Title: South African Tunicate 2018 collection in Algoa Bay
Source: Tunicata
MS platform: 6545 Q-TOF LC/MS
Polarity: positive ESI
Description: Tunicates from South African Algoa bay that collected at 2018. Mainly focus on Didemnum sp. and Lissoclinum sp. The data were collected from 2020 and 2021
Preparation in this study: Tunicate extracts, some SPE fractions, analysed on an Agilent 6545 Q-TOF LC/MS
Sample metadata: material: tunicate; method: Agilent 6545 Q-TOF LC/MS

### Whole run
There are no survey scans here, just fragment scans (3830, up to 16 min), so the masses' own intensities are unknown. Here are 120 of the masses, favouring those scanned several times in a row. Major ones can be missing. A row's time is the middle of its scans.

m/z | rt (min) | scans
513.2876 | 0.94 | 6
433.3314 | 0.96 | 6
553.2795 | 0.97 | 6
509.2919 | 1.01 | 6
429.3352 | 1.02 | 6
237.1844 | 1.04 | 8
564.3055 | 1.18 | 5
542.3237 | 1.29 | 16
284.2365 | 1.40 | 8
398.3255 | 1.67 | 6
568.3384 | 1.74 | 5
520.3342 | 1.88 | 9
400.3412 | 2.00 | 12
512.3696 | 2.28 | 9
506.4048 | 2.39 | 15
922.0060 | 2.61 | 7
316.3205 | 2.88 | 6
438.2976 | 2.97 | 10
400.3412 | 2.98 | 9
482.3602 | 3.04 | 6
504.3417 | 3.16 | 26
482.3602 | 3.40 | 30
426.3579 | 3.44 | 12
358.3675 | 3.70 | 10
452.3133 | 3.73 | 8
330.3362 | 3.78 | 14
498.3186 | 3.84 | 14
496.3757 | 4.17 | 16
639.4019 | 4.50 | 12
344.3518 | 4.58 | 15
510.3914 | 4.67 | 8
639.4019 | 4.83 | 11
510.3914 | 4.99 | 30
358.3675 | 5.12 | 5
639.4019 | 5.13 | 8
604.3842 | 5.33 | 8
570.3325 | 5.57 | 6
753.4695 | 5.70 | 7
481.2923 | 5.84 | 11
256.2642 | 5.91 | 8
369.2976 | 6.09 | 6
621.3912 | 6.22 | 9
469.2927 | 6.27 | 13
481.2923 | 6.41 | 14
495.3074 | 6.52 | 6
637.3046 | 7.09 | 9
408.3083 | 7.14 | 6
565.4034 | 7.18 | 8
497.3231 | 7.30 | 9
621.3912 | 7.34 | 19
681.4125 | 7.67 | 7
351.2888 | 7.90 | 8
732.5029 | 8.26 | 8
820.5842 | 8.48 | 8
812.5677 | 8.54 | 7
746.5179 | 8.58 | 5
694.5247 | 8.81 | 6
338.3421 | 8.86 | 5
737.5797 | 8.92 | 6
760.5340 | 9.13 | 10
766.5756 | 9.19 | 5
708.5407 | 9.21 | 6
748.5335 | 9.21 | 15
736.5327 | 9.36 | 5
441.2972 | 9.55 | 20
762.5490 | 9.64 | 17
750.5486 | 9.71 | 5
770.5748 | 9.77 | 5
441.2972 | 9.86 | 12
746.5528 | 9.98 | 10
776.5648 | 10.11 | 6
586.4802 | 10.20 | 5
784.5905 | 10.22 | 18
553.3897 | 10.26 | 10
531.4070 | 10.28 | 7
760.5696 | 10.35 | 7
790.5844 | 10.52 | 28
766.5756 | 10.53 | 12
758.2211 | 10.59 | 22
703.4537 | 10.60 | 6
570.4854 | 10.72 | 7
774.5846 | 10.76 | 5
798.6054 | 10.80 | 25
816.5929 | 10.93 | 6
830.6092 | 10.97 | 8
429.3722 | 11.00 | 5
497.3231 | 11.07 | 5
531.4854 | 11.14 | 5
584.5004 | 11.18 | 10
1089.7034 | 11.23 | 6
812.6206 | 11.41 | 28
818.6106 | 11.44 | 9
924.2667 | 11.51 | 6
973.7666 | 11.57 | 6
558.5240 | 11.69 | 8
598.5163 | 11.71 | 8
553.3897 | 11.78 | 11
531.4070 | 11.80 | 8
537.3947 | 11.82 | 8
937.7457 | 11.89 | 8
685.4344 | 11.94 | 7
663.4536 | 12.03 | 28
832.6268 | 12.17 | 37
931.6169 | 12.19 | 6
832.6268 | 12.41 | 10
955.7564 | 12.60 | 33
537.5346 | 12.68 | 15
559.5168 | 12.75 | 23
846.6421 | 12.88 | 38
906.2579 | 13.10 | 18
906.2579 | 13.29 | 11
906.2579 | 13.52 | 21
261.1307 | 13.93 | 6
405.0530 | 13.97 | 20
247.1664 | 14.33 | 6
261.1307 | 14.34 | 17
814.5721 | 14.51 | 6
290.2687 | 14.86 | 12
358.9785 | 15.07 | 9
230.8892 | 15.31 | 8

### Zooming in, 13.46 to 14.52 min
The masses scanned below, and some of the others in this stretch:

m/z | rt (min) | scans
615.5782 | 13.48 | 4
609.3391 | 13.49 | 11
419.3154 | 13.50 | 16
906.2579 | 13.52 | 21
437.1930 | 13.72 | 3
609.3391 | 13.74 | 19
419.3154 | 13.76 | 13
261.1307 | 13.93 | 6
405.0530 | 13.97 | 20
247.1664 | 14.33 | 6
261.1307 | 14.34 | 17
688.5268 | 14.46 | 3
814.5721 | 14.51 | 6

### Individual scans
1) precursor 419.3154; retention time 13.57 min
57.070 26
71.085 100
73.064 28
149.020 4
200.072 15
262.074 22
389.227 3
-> C26H43O4+; most likely C26H42O4 as [M+H]+. No structure assigned.
Assigned peaks:
  71.085 C5H11+
  57.070 C4H9+
Structure candidates for C26H42O4 [M+H]+, most likely first:
  Diisononyl phthalate, CC(C)CCCCCCOC(=O)c1ccccc1C(=O)OCCCCCCC(C)C (0.29)
  Bis(3,5,5-trimethylhexyl) phthalate, CC(CCOC(=O)c1ccccc1C(=O)OCCC(C)CC(C)(C)C)CC(C)(C)C (0.08)
  none of these (0.63)

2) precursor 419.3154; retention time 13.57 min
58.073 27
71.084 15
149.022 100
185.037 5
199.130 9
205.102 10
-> Best ion formula, uncertain: C26H43O4+.

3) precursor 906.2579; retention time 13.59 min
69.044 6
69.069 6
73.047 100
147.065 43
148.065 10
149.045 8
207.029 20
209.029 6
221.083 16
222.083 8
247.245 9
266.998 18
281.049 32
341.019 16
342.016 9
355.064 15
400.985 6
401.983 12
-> Reads as siloxane background ion.

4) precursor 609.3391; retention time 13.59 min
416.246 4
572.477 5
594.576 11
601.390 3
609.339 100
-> Best ion formula, uncertain: C34H50NaO8+. This scan alone may not settle the call.

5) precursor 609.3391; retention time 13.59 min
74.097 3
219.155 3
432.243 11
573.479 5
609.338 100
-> Best ion formula, uncertain: C34H50NaO8+. This scan alone may not settle the call.

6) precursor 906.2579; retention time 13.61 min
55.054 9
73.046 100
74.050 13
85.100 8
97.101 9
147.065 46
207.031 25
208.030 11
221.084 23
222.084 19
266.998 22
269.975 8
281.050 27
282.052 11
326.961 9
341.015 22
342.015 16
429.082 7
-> Reads as siloxane background ion.

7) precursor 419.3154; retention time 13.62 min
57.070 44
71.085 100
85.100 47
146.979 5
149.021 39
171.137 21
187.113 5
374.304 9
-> Low-mass fragments fit 71.085 C5H11+, 57.070 C4H9+.

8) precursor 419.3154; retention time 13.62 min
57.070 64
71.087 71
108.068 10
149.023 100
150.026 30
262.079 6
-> C26H43O4+; most likely C26H42O4 as [M+H]+. No structure assigned. Class: Benzene and substituted derivatives. This scan alone may not settle the call.
Assigned peaks:
  149.023 C8H5O3+
  57.070 C4H9+

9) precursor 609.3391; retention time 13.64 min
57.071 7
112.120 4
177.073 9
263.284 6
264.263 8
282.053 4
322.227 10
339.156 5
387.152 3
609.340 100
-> Best ion formula, uncertain: C34H50NaO8+. This scan alone may not settle the call.

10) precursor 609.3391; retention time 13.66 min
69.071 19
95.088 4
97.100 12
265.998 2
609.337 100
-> The ion is C34H50NaO8+. Another ion of the same compound would help confirm this.

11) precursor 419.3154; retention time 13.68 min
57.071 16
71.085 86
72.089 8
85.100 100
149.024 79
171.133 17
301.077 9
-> Low-mass fragments fit 85.100 C6H13+, 71.085 C5H11+, 57.071 C4H9+.

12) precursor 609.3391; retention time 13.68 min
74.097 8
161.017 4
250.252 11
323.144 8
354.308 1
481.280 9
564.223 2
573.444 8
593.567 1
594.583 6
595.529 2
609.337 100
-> Best ion formula, uncertain: C34H50NaO8+. This scan alone may not settle the call.

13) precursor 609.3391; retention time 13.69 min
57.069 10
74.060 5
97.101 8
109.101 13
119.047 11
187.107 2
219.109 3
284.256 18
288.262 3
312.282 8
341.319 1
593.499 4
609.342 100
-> Best ion formula, uncertain: C34H50NaO8+. This scan alone may not settle the call.
Assigned peaks:
  609.342 C34H50NaO8+ (precursor)
  312.282 C23H36+•
  119.047 C6H8NaO+
  109.101 C8H13+
  97.101 C7H13+
  57.069 C4H9+

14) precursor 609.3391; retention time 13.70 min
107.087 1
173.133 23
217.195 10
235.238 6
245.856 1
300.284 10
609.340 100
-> Best ion formula, uncertain: C34H50NaO8+. This scan alone may not settle the call.
Assigned peaks:
  609.340 C34H50NaO8+ (precursor)
  217.195 C16H25+
  173.133 C13H17+

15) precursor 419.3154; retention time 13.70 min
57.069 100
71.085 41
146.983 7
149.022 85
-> C26H43O4+; most likely C26H42O4 as [M+H]+. No structure assigned. Class: Benzene and substituted derivatives.
Assigned peaks:
  71.085 C5H11+
  57.069 C4H9+
Structure candidates for C26H42O4 [M+H]+, most likely first:
  Diisononyl phthalate, CC(C)CCCCCCOC(=O)c1ccccc1C(=O)OCCCCCCC(C)C (0.26)
  Octyl decyl phthalate, CCCCCCCCCCOC(=O)c1ccccc1C(=O)OCCCCCCCC (0.08)
  CC(C)CCCCCCCOC(=O)c1ccccc1C(=O)OCCCCCC(C)C (0.06)
  Dinonyl phthalate, CCCCCCCCCOC(=O)c1ccccc1C(=O)OCCCCCCCCC (0.06)
  CC(C)CCCCCCCCOC(=O)c1ccccc1C(=O)OCCCCC(C)C (0.05)
  none of these (0.49)

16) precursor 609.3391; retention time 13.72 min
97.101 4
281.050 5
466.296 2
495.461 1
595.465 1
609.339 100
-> Best ion formula, uncertain: C34H50NaO8+. This scan alone may not settle the call.

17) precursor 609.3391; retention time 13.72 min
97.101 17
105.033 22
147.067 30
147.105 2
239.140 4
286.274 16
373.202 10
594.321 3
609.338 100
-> Best ion formula, uncertain: C34H50NaO8+. This scan alone may not settle the call.
Assigned peaks:
  609.338 C34H50NaO8+ (precursor)
  373.202 C22H29O5+
  239.140 C15H20NaO+
  105.033 C7H5O+
  97.101 C7H13+

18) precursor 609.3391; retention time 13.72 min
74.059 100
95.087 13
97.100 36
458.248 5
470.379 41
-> Best ion formula, uncertain: C34H50NaO8+. This scan alone may not settle the call. Much of the strong signal is not assigned to this ion.

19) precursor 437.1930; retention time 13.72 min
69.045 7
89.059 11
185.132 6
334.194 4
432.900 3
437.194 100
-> Best ion formula, uncertain: C24H30NaO6+. This scan alone may not settle the call.
Assigned peaks:
  437.194 C24H30NaO6+ (precursor)
  334.194 C23H26O2+•
  185.132 C14H17+

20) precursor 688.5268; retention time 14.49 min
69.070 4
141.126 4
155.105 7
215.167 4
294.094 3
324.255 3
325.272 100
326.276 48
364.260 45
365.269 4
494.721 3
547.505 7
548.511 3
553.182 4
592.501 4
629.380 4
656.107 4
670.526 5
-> Best ion formula, uncertain: C38H75NO7P+.
Assigned peaks:
  547.505 C36H67O3+ loss of C2H8NO4P
  365.269 C22H37O4+
  364.260 C18H39NO4P+
  325.272 C20H37O3+

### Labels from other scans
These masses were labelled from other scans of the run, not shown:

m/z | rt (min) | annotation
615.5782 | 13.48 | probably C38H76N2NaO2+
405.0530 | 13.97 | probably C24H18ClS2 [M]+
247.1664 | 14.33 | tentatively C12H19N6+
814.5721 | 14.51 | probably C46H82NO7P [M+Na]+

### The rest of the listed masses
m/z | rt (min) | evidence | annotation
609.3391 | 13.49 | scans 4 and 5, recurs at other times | tentatively C34H50NaO8+ (perhaps background, or a peak's tail)
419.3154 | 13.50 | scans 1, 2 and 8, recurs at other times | probably C26H42O4 [M+H]+ (perhaps background, or a peak's tail)
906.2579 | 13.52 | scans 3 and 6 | probably a siloxane background ion
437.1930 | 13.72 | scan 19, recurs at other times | tentatively C24H30NaO6+ (perhaps background, or a peak's tail)
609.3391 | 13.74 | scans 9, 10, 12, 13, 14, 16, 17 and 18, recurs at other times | tentatively C34H50NaO8+ (perhaps background, or a peak's tail)
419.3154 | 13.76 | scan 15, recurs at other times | probably C26H42O4 [M+H]+ (perhaps background, or a peak's tail)
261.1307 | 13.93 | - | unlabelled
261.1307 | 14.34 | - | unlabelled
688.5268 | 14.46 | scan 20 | tentatively C38H75NO7P+